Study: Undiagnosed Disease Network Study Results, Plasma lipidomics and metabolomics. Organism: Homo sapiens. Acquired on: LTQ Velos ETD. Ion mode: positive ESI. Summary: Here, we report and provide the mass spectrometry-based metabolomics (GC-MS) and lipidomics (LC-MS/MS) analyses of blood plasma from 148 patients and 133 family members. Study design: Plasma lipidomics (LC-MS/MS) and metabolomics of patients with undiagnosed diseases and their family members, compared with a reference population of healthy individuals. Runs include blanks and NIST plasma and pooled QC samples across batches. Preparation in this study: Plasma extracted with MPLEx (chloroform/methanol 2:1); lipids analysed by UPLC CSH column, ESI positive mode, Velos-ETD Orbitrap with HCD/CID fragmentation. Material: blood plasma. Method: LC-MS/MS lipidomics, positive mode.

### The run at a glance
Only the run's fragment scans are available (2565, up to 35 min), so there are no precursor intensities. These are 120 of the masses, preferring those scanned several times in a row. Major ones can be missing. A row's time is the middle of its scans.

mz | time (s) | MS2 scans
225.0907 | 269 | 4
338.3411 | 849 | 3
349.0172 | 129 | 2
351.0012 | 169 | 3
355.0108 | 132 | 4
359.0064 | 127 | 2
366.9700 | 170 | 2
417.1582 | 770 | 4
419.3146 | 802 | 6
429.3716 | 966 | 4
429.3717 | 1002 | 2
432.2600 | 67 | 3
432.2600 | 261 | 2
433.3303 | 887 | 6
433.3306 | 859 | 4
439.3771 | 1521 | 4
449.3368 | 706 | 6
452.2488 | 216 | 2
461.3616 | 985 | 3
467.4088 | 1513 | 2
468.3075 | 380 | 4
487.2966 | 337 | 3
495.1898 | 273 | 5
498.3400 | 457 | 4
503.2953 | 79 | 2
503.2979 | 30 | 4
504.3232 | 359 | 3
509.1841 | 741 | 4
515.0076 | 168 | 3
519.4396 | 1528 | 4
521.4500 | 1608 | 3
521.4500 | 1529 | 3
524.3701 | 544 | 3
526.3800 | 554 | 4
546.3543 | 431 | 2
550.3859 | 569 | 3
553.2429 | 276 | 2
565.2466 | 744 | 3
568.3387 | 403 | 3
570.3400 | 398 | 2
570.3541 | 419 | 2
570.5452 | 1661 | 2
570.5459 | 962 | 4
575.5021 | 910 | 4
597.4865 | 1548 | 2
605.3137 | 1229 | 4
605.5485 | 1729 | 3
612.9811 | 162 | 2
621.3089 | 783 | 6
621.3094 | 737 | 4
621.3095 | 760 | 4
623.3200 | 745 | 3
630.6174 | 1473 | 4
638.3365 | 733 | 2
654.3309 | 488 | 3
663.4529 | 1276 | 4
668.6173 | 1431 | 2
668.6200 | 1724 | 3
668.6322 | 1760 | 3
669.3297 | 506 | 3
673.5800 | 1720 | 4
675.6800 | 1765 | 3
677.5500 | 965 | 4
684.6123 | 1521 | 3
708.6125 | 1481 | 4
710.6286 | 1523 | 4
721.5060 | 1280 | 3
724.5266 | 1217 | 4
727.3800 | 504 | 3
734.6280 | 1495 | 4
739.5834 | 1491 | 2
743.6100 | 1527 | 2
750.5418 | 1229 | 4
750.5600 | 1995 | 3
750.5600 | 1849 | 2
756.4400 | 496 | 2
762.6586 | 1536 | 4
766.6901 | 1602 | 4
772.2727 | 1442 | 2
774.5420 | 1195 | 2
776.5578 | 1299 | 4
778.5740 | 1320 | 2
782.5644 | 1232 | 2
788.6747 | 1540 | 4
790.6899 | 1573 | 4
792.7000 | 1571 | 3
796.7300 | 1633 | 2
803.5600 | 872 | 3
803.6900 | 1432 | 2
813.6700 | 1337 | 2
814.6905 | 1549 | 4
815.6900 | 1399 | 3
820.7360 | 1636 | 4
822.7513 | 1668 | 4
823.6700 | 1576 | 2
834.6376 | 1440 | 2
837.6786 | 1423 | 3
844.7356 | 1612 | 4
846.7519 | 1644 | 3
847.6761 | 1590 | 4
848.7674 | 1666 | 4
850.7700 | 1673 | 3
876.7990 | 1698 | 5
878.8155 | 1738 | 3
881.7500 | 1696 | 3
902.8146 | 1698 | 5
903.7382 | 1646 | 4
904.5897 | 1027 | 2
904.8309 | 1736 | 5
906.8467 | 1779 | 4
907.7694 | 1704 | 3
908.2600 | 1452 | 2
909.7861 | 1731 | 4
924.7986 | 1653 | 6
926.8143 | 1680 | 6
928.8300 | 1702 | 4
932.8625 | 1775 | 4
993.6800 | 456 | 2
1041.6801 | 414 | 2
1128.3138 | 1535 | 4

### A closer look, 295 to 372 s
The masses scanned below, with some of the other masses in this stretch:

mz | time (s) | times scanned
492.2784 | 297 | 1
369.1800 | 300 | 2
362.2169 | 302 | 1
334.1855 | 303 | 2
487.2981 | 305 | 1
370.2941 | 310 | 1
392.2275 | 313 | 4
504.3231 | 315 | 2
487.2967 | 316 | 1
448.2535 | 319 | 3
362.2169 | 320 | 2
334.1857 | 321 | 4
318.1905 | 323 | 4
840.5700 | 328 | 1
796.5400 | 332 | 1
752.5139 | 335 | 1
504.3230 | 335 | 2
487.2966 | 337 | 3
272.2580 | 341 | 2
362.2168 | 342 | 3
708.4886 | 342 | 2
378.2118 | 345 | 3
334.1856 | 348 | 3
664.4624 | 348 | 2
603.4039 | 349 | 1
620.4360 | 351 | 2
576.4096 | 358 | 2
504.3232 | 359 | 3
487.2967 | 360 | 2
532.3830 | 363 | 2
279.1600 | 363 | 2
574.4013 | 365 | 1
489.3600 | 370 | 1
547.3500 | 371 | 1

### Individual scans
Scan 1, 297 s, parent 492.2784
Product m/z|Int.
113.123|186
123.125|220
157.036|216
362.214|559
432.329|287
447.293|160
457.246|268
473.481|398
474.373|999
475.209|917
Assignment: Composition C23H42NO10+; not identified further. A better scan would help confirm this.

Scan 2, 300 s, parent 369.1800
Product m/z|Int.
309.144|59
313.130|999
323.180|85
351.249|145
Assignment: Likely formula C21H24N2O4 ([M+H]+, ion C21H25N2O4+). (p = 0.81).
Ranked candidates for C21H24N2O4 [M+H]+:
- CCC1C(C)=NN=C(c2ccc(OC)c(O)c2)c2cc(OC)c(OC)cc21 25%
- CCC1C(C)=NN=C(c2ccc(OC)c(OC)c2)c2cc(O)c(OC)cc21 (in silico) 7%
- CCC1C(C)=NN=C(c2ccc(O)c(OC)c2)c2cc(OC)c(OC)cc21 5%
- something else 63%
Peak formulas, by exact mass:
- 313.130 = C18H19NO4+•

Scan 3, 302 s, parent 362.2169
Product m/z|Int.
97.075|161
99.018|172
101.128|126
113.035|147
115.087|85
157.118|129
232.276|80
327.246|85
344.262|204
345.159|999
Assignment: Composition C17H32NO7+; not identified further. A better scan would help confirm this. Much of the strong signal is not assigned to this ion.

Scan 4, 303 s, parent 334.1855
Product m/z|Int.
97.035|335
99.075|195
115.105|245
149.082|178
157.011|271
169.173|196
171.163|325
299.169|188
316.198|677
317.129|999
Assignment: Composition C15H28NO7+; not identified further. A better scan would help confirm this. Much of the strong signal is not assigned to this ion.

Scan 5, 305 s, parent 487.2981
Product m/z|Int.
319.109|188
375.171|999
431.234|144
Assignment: [M+H]+ of C29H43O4P; best candidate, uncertain: CC(C)(C)c1cc2c(c(C(C)(C)C)c1)OP(=O)(O)Oc1c(cc(C(C)(C)C)cc1C(C)(C)C)C2. (p = 0.54). Class: Organic phosphoric acids and derivatives.
Ranked candidates for C29H43O4P [M+H]+:
- CC(C)(C)c1cc2c(c(C(C)(C)C)c1)OP(=O)(O)Oc1c(cc(C(C)(C)C)cc1C(C)(C)C)C2 54%
- CC(C)(C)c1ccc2c(C(C)(C)C)c1Cc1c(C(C)(C)C)ccc(c1C(C)(C)C)OP(=O)(O)O2 4%
- COP1(=O)Oc2c(cc(C(C)(C)C)cc2C(C)(C)C)-c2cc(C(C)(C)C)cc(C(C)(C)C)c2O1 4%
- CC(C)(C)c1cc2c(c(C(C)(C)C)c1)Cc1c(cc(C(C)(C)C)cc1C(C)(C)C)OP(=O)(O)O2 4%
- something else 34%
Peak formulas, by exact mass:
- 431.234 = C25H36O4P+ (C4H8 lost)
- 375.171 = C21H28O4P+
- 319.109 = C17H20O4P+

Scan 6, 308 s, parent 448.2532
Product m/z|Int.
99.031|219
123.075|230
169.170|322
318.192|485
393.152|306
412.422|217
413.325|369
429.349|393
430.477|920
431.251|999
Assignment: Ion formula probably C21H38NO9+. Much of the strong signal is not assigned to this ion.

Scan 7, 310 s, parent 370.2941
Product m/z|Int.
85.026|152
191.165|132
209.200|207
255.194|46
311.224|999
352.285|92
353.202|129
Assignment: Ion formula probably C21H40NO4+.

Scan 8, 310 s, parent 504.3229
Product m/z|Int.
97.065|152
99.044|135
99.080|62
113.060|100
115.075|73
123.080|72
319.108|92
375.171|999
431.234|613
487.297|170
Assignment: Ion formula probably C29H47NO4P+. (p = 0.59).
Ranked candidates for C29H43O4P [M+NH4]+:
- CC(C)(C)c1cc2c(c(C(C)(C)C)c1)OP(=O)(O)Oc1c(cc(C(C)(C)C)cc1C(C)(C)C)C2 47%
- something else 53%
Peak formulas, by exact mass:
- 487.297 = C29H44O4P+ (NH3 lost)
- 431.234 = C25H36O4P+ (C4H11N lost)
- 375.171 = C21H28O4P+
- 319.108 = C17H20O4P+
- 123.080 = C8H11O+
- 99.080 = C6H11O+
- 97.065 = C6H9O+

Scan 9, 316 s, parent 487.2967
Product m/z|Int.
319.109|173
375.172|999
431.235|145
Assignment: [M+H]+ of C29H43O4P; best candidate, uncertain: CC(C)(C)c1cc2c(c(C(C)(C)C)c1)OP(=O)(O)Oc1c(cc(C(C)(C)C)cc1C(C)(C)C)C2. (p = 0.54). Class: Organic phosphoric acids and derivatives.
Ranked candidates for C29H43O4P [M+H]+:
- CC(C)(C)c1cc2c(c(C(C)(C)C)c1)OP(=O)(O)Oc1c(cc(C(C)(C)C)cc1C(C)(C)C)C2 54%
- CC(C)(C)c1ccc2c(C(C)(C)C)c1Cc1c(C(C)(C)C)ccc(c1C(C)(C)C)OP(=O)(O)O2 4%
- COP1(=O)Oc2c(cc(C(C)(C)C)cc2C(C)(C)C)-c2cc(C(C)(C)C)cc(C(C)(C)C)c2O1 4%
- CC(C)(C)c1cc2c(c(C(C)(C)C)c1)Cc1c(cc(C(C)(C)C)cc1C(C)(C)C)OP(=O)(O)O2 4%
- something else 34%
Peak formulas, by exact mass:
- 431.235 = C25H36O4P+ (C4H8 lost)
- 375.172 = C21H28O4P+
- 319.109 = C17H20O4P+

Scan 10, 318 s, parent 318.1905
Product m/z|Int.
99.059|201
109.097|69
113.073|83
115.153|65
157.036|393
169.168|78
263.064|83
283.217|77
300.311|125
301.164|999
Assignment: Composition C15H28NO6+; not identified further. A better scan would help confirm this. (p = 0.96).
Peak formulas, by exact mass:
- 301.164 = C15H25O6+ (NH3 lost)
- 157.036 = C6H7NO4+•

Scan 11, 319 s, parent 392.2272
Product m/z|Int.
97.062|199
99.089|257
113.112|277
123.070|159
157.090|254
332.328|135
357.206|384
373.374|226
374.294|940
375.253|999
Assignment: Ion formula probably C18H34NO8+. A better scan would help confirm this. Much of the strong signal is not assigned to this ion.

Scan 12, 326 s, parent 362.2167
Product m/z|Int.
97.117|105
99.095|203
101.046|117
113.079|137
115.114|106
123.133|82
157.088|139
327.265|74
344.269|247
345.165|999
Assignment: Composition C17H32NO7+; not identified further. A better scan would help confirm this. Much of the strong signal is not assigned to this ion.

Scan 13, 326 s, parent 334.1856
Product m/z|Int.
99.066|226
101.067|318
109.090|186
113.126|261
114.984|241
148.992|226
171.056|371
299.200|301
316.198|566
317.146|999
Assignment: Composition C15H28NO7+; not identified further. A better scan would help confirm this.

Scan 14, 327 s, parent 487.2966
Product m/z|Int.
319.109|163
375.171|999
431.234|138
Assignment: [M+H]+ of C29H43O4P; best candidate, uncertain: CC(C)(C)c1cc2c(c(C(C)(C)C)c1)OP(=O)(O)Oc1c(cc(C(C)(C)C)cc1C(C)(C)C)C2. (p = 0.53).
Ranked candidates for C29H43O4P [M+H]+:
- CC(C)(C)c1cc2c(c(C(C)(C)C)c1)OP(=O)(O)Oc1c(cc(C(C)(C)C)cc1C(C)(C)C)C2 53%
- CC(C)(C)c1ccc2c(C(C)(C)C)c1Cc1c(C(C)(C)C)ccc(c1C(C)(C)C)OP(=O)(O)O2 4%
- COP1(=O)Oc2c(cc(C(C)(C)C)cc2C(C)(C)C)-c2cc(C(C)(C)C)cc(C(C)(C)C)c2O1 4%
- CC(C)(C)c1cc2c(c(C(C)(C)C)c1)Cc1c(cc(C(C)(C)C)cc1C(C)(C)C)OP(=O)(O)O2 4%
- something else 35%
Peak formulas, by exact mass:
- 431.234 = C25H36O4P+ (C4H8 lost)
- 375.171 = C21H28O4P+
- 319.109 = C17H20O4P+

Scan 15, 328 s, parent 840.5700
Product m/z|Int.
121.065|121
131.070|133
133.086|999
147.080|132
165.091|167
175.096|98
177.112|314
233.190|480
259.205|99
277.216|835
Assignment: Likely formula C42H78O15 ([M+NH4]+, ion C42H82NO15+). (p = 0.90).
Ranked candidates for C42H78O15 [M+NH4]+:
- Triton X-100.14, CC(C)(C)CC(C)(C)c1ccc(OCCOCCOCCOCCOCCOCCOCCOCCOCCOCCOCCOCCOCCOCCO)cc1 45%
- CCCCCCCCc1ccc(OCCOCCOCCOCCOCCOCCOCCOCCOCCOCCOCCOCCOCCOCCO)cc1 15%
- something else 40%
Peak formulas, by exact mass:
- 277.216 = C18H29O2+
- 259.205 = C18H27O+
- 233.190 = C16H25O+
- 177.112 = C8H17O4+
- 175.096 = C8H15O4+
- 165.091 = C10H13O2+
- 147.080 = C10H11O+
- 133.086 = C6H13O3+
- 131.070 = C6H11O3+
- 121.065 = C8H9O+

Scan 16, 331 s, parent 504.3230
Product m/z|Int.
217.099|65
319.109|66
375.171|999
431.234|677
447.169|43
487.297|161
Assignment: Elutes with scan 14, and the two masses fit one molecule, C29H43O4P, as [M+H]+ there and [M+NH4]+ here. So this ion is probably C29H47NO4P+.
Ranked candidates for C29H43O4P [M+NH4]+:
- CC(C)(C)c1cc2c(c(C(C)(C)C)c1)OP(=O)(O)Oc1c(cc(C(C)(C)C)cc1C(C)(C)C)C2 47%
- something else 53%
Peak formulas, by exact mass:
- 487.297 = C29H44O4P+ (NH3 lost)
- 431.234 = C25H36O4P+ (C4H11N lost)
- 375.171 = C21H28O4P+
- 319.109 = C17H20O4P+
- 217.099 = C10H18O3P+

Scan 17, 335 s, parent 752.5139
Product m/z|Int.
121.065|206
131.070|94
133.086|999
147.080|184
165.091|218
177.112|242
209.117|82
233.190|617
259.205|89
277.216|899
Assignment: [M+NH4]+ of C38H70O13; a weak lead is CC(C)(C)CC(C)(C)c1ccc(OCCOCCOCCOCCOCCOCCOCCOCCOCCOCCOCCOCCO)cc1 or something close to it. (p = 0.51).
Ranked candidates for C38H70O13 [M+NH4]+:
- CC(C)(C)CC(C)(C)c1ccc(OCCOCCOCCOCCOCCOCCOCCOCCOCCOCCOCCOCCO)cc1 42%
- CCCCCCCCc1ccc(OCCOCCOCCOCCOCCOCCOCCOCCOCCOCCOCCOCCO)cc1 17%
- something else 41%
Peak formulas, by exact mass:
- 277.216 = C18H29O2+
- 259.205 = C18H27O+
- 233.190 = C16H25O+
- 209.117 = C12H17O3+
- 177.112 = C8H17O4+
- 165.091 = C10H13O2+
- 147.080 = C10H11O+
- 133.086 = C6H13O3+
- 131.070 = C6H11O3+
- 121.065 = C8H9O+

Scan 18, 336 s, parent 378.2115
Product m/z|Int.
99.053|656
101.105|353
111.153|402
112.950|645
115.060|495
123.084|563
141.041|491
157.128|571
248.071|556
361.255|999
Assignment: Unassigned.

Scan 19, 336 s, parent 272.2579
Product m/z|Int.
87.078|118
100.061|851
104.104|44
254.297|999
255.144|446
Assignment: Composition C16H34NO2+; not identified further.

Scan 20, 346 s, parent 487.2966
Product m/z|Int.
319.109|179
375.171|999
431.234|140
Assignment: [M+H]+ of C29H43O4P; best candidate, uncertain: CC(C)(C)c1cc2c(c(C(C)(C)C)c1)OP(=O)(O)Oc1c(cc(C(C)(C)C)cc1C(C)(C)C)C2. (p = 0.53). Class: Organic phosphoric acids and derivatives.
Ranked candidates for C29H43O4P [M+H]+:
- CC(C)(C)c1cc2c(c(C(C)(C)C)c1)OP(=O)(O)Oc1c(cc(C(C)(C)C)cc1C(C)(C)C)C2 53%
- CC(C)(C)c1ccc2c(C(C)(C)C)c1Cc1c(C(C)(C)C)ccc(c1C(C)(C)C)OP(=O)(O)O2 4%
- COP1(=O)Oc2c(cc(C(C)(C)C)cc2C(C)(C)C)-c2cc(C(C)(C)C)cc(C(C)(C)C)c2O1 4%
- CC(C)(C)c1cc2c(c(C(C)(C)C)c1)Cc1c(cc(C(C)(C)C)cc1C(C)(C)C)OP(=O)(O)O2 4%
- something else 35%
Peak formulas, by exact mass:
- 431.234 = C25H36O4P+ (C4H8 lost)
- 375.171 = C21H28O4P+
- 319.109 = C17H20O4P+

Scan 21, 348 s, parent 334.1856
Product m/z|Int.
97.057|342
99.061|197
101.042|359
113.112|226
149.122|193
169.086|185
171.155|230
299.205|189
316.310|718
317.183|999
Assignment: Ion formula probably C15H28NO7+. A better scan would help confirm this. Much of the strong signal is not assigned to this ion.

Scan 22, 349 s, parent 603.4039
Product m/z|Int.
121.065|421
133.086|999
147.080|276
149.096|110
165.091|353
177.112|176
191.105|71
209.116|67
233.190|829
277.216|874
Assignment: Low-mass fragments fit 149.096 C10H13O+, 133.086 C6H13O3+, 121.065 C8H9O+. Possible markers: 133.086 (polyethylene glycol unit).

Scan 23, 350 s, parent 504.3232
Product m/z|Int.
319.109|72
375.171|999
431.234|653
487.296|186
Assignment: Ion formula probably C29H47NO4P+. (p = 0.59).
Ranked candidates for C29H43O4P [M+NH4]+:
- CC(C)(C)c1cc2c(c(C(C)(C)C)c1)OP(=O)(O)Oc1c(cc(C(C)(C)C)cc1C(C)(C)C)C2 47%
- something else 53%
Peak formulas, by exact mass:
- 487.296 = C29H44O4P+ (NH3 lost)
- 431.234 = C25H36O4P+ (C4H11N lost)
- 375.171 = C21H28O4P+
- 319.109 = C17H20O4P+

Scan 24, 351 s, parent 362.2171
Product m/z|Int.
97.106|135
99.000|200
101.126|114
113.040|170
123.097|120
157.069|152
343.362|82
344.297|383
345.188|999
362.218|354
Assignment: Ion formula probably C17H32NO7+. A better scan would help confirm this.

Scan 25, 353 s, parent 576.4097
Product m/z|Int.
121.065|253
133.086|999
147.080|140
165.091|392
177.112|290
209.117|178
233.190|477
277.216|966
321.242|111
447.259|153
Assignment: [M+NH4]+ of C30H54O9; best candidate, uncertain: Anapoe-X-114, CC(C)(C)CC(C)(C)c1ccc(OCCOCCOCCOCCOCCOCCOCCOCCO)cc1. (p = 0.61). Class: Benzene and substituted derivatives.
Ranked candidates for C30H54O9 [M+NH4]+:
- Anapoe-X-114, CC(C)(C)CC(C)(C)c1ccc(OCCOCCOCCOCCOCCOCCOCCOCCO)cc1 61%
- something else 39%
Peak formulas, by exact mass:
- 447.259 = C22H39O9+
- 277.216 = C18H29O2+
- 233.190 = C16H25O+
- 209.117 = C12H17O3+
- 177.112 = C8H17O4+
- 165.091 = C10H13O2+
- 147.080 = C10H11O+
- 133.086 = C6H13O3+
- 121.065 = C8H9O+

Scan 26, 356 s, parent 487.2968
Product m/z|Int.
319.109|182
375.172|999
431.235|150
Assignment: [M+H]+ of C29H43O4P; best candidate, uncertain: CC(C)(C)c1cc2c(c(C(C)(C)C)c1)OP(=O)(O)Oc1c(cc(C(C)(C)C)cc1C(C)(C)C)C2. (p = 0.54).
Ranked candidates for C29H43O4P [M+H]+:
- CC(C)(C)c1cc2c(c(C(C)(C)C)c1)OP(=O)(O)Oc1c(cc(C(C)(C)C)cc1C(C)(C)C)C2 54%
- CC(C)(C)c1ccc2c(C(C)(C)C)c1Cc1c(C(C)(C)C)ccc(c1C(C)(C)C)OP(=O)(O)O2 4%
- COP1(=O)Oc2c(cc(C(C)(C)C)cc2C(C)(C)C)-c2cc(C(C)(C)C)cc(C(C)(C)C)c2O1 4%
- CC(C)(C)c1cc2c(c(C(C)(C)C)c1)Cc1c(cc(C(C)(C)C)cc1C(C)(C)C)OP(=O)(O)O2 4%
- something else 34%
Peak formulas, by exact mass:
- 431.235 = C25H36O4P+ (C4H8 lost)
- 375.172 = C21H28O4P+
- 319.109 = C17H20O4P+

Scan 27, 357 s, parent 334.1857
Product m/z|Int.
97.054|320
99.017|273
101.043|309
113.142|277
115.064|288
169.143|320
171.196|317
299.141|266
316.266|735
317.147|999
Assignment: Ion formula probably C15H28NO7+. A better scan would help confirm this. Much of the strong signal is not assigned to this ion.

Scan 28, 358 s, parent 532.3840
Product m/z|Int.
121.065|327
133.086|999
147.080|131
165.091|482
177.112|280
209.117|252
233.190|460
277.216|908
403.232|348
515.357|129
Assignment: [M+NH4]+ of C28H50O8, probably CC(C)(C)CC(C)(C)c1ccc(OCCOCCOCCOCCOCCOCCOCCO)cc1. (p = 0.73). Class: Benzene and substituted derivatives.
Ranked candidates for C28H50O8 [M+NH4]+:
- CC(C)(C)CC(C)(C)c1ccc(OCCOCCOCCOCCOCCOCCOCCO)cc1 73%
- something else 27%
Peak formulas, by exact mass:
- 515.357 = C28H51O8+ (NH3 lost)
- 403.232 = C20H35O8+ (piece *c1ccc(OCCOCCOCCOCCOCCOCCOCCO)cc1)
- 277.216 = C18H29O2+ (piece *CCOCCOc1ccc(C(C)(C)CC(C)(C)C)cc1)
- 233.190 = C16H25O+ (piece *CCOc1ccc(C(C)(C)CC(C)(C)C)cc1)
- 209.117 = C12H17O3+
- 165.091 = C10H13O2+
- 147.080 = C10H11O+
- 121.065 = C8H9O+

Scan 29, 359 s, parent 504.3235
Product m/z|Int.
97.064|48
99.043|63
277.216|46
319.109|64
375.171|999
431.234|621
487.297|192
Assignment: Comes out with scan 26, and together they fit one molecule, C29H43O4P, as [M+H]+ there and [M+NH4]+ here. The ion is then C29H47NO4P+.
Ranked candidates for C29H43O4P [M+NH4]+:
- CC(C)(C)c1cc2c(c(C(C)(C)C)c1)OP(=O)(O)Oc1c(cc(C(C)(C)C)cc1C(C)(C)C)C2 47%
- something else 53%
Peak formulas, by exact mass:
- 487.297 = C29H44O4P+ (NH3 lost)
- 431.234 = C25H36O4P+ (C4H11N lost)
- 375.171 = C21H28O4P+
- 319.109 = C17H20O4P+
- 97.064 = C6H9O+

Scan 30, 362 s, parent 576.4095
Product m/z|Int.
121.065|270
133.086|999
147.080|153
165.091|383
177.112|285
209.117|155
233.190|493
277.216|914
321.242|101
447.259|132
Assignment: [M+NH4]+ of C30H54O9; best candidate, uncertain: Anapoe-X-114, CC(C)(C)CC(C)(C)c1ccc(OCCOCCOCCOCCOCCOCCOCCOCCO)cc1. (p = 0.61). Class: Benzene and substituted derivatives.
Ranked candidates for C30H54O9 [M+NH4]+:
- Anapoe-X-114, CC(C)(C)CC(C)(C)c1ccc(OCCOCCOCCOCCOCCOCCOCCOCCO)cc1 61%
- something else 39%
Peak formulas, by exact mass:
- 447.259 = C22H39O9+
- 277.216 = C18H29O2+
- 233.190 = C16H25O+
- 209.117 = C12H17O3+
- 177.112 = C8H17O4+
- 165.091 = C10H13O2+
- 147.080 = C10H11O+
- 133.086 = C6H13O3+
- 121.065 = C8H9O+

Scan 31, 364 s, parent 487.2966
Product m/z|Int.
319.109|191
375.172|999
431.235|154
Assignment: [M+H]+ of C29H43O4P; best candidate, uncertain: CC(C)(C)c1cc2c(c(C(C)(C)C)c1)OP(=O)(O)Oc1c(cc(C(C)(C)C)cc1C(C)(C)C)C2. (p = 0.54). Class: Organic phosphoric acids and derivatives.
Ranked candidates for C29H43O4P [M+H]+:
- CC(C)(C)c1cc2c(c(C(C)(C)C)c1)OP(=O)(O)Oc1c(cc(C(C)(C)C)cc1C(C)(C)C)C2 54%
- CC(C)(C)c1ccc2c(C(C)(C)C)c1Cc1c(C(C)(C)C)ccc(c1C(C)(C)C)OP(=O)(O)O2 4%
- COP1(=O)Oc2c(cc(C(C)(C)C)cc2C(C)(C)C)-c2cc(C(C)(C)C)cc(C(C)(C)C)c2O1 4%
- CC(C)(C)c1cc2c(c(C(C)(C)C)c1)Cc1c(cc(C(C)(C)C)cc1C(C)(C)C)OP(=O)(O)O2 4%
- something else 34%
Peak formulas, by exact mass:
- 431.235 = C25H36O4P+ (C4H8 lost)
- 375.172 = C21H28O4P+
- 319.109 = C17H20O4P+

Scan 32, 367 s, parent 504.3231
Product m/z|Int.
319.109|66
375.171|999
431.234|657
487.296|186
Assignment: Appears at about the same time as scan 26, and together they fit one molecule, C29H43O4P, as [M+H]+ there and [M+NH4]+ here. That would make the ion C29H47NO4P+.
Ranked candidates for C29H43O4P [M+NH4]+:
- CC(C)(C)c1cc2c(c(C(C)(C)C)c1)OP(=O)(O)Oc1c(cc(C(C)(C)C)cc1C(C)(C)C)C2 47%
- something else 53%
Peak formulas, by exact mass:
- 487.296 = C29H44O4P+ (NH3 lost)
- 431.234 = C25H36O4P+ (C4H11N lost)
- 375.171 = C21H28O4P+
- 319.109 = C17H20O4P+

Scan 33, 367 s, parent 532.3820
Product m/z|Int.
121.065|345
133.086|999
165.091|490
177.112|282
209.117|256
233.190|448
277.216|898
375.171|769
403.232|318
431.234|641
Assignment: [M+NH4]+ of C28H50O8, probably CC(C)(C)CC(C)(C)c1ccc(OCCOCCOCCOCCOCCOCCOCCO)cc1. (p = 0.73). Class: Benzene and substituted derivatives.
Ranked candidates for C28H50O8 [M+NH4]+:
- CC(C)(C)CC(C)(C)c1ccc(OCCOCCOCCOCCOCCOCCOCCO)cc1 73%
- something else 27%
Peak formulas, by exact mass:
- 403.232 = C20H35O8+ (piece *c1ccc(OCCOCCOCCOCCOCCOCCOCCO)cc1)
- 277.216 = C18H29O2+ (piece *CCOCCOc1ccc(C(C)(C)CC(C)(C)C)cc1)
- 233.190 = C16H25O+ (piece *CCOc1ccc(C(C)(C)CC(C)(C)C)cc1)
- 209.117 = C12H17O3+
- 165.091 = C10H13O2+
- 121.065 = C8H9O+

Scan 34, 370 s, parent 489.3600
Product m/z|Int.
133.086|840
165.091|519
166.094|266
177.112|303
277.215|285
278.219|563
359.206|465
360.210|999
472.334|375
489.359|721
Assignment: Composition C26H50NO7+; not identified further. What was isolated is the M+1 isotope of that ion.

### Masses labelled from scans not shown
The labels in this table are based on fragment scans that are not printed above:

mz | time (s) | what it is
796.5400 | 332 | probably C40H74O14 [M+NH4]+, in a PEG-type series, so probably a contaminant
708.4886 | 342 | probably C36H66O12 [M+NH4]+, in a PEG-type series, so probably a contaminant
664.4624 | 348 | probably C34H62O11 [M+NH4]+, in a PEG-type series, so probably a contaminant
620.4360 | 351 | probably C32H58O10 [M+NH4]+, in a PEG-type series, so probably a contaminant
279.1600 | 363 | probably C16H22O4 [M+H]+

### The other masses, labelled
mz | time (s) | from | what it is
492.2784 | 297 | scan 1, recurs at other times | probably C23H42NO10+ (perhaps background, or a peak's tail)
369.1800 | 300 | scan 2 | probably C21H24N2O4 [M+H]+
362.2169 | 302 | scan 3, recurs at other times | probably C17H32NO7+ (the spectrum may be mixed) (perhaps background, or a peak's tail)
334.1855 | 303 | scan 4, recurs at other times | probably C15H28NO7+ (the spectrum may be mixed) (perhaps background, or a peak's tail)
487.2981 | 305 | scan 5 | tentatively CC(C)(C)c1cc2c(c(C(C)(C)C)c1)OP(=O)(O)Oc1c(cc(C(C)(C)C)cc1C(C)(C)C)C2, C29H43O4P [M+H]+, usually a lab contaminant
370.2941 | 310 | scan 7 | tentatively C21H40NO4+
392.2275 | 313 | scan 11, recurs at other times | tentatively C18H34NO8+ (the spectrum may be mixed) (perhaps background, or a peak's tail)
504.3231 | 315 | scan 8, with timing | probably [M+NH4]+ of the molecule that gives 487.2967 (C29H43O4P), usually a lab contaminant
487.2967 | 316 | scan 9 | tentatively CC(C)(C)c1cc2c(c(C(C)(C)C)c1)OP(=O)(O)Oc1c(cc(C(C)(C)C)cc1C(C)(C)C)C2, C29H43O4P [M+H]+, usually a lab contaminant
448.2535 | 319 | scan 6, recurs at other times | tentatively C21H38NO9+ (the spectrum may be mixed) (perhaps background, or a peak's tail)
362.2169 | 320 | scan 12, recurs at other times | probably C17H32NO7+ (the spectrum may be mixed) (perhaps background, or a peak's tail)
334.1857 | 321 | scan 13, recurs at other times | probably C15H28NO7+ (perhaps background, or a peak's tail)
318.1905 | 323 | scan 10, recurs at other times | probably C15H28NO6+ (perhaps background, or a peak's tail)
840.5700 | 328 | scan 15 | probably C42H78O15 [M+NH4]+
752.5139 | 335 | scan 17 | tentatively CC(C)(C)CC(C)(C)c1ccc(OCCOCCOCCOCCOCCOCCOCCOCCOCCOCCOCCOCCO)cc1 or an isomer, C38H70O13 [M+NH4]+, usually a lab contaminant
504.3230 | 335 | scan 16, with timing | probably [M+NH4]+ of the molecule that gives 487.2966 (C29H43O4P), usually a lab contaminant
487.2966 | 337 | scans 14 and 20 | tentatively CC(C)(C)c1cc2c(c(C(C)(C)C)c1)OP(=O)(O)Oc1c(cc(C(C)(C)C)cc1C(C)(C)C)C2, C29H43O4P [M+H]+, usually a lab contaminant
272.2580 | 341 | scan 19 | probably C16H34NO2+
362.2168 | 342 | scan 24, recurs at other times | tentatively C17H32NO7+ (perhaps background, or a peak's tail)
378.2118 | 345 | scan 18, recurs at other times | unknown (perhaps background, or a peak's tail)
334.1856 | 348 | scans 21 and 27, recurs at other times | tentatively C15H28NO7+ (the spectrum may be mixed) (perhaps background, or a peak's tail)
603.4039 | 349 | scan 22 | unknown
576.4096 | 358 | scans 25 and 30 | tentatively Anapoe-X-114, C30H54O9 [M+NH4]+, usually a lab contaminant
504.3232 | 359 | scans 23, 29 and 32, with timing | probably [M+NH4]+ of the molecule that gives 487.2967 (C29H43O4P), usually a lab contaminant
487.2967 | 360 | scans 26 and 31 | tentatively CC(C)(C)c1cc2c(c(C(C)(C)C)c1)OP(=O)(O)Oc1c(cc(C(C)(C)C)cc1C(C)(C)C)C2, C29H43O4P [M+H]+, usually a lab contaminant
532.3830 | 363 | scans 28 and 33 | likely CC(C)(C)CC(C)(C)c1ccc(OCCOCCOCCOCCOCCOCCOCCO)cc1, C28H50O8 [M+NH4]+, usually a lab contaminant
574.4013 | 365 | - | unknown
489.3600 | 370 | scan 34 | perhaps an isotope peak of C26H50NO7+
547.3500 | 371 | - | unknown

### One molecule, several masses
- At 316 s, 2 masses probably come from one molecule, tentatively CC(C)(C)c1cc2c(c(C(C)(C)C)c1)OP(=O)(O)Oc1c(cc(C(C)(C)C)cc1C(C)(C)C)C2 (C29H43O4P), usually a lab contaminant: 487.2967 [M+H]+ and 504.3231 [M+NH4]+.
- At 337 s, 2 masses probably come from one molecule, tentatively CC(C)(C)c1cc2c(c(C(C)(C)C)c1)OP(=O)(O)Oc1c(cc(C(C)(C)C)cc1C(C)(C)C)C2 (C29H43O4P), usually a lab contaminant: 487.2966 [M+H]+ and 504.3230 [M+NH4]+.
- At 360 s, 2 masses probably come from one molecule, tentatively CC(C)(C)c1cc2c(c(C(C)(C)C)c1)OP(=O)(O)Oc1c(cc(C(C)(C)C)cc1C(C)(C)C)C2 (C29H43O4P), usually a lab contaminant: 487.2967 [M+H]+ and 504.3232 [M+NH4]+.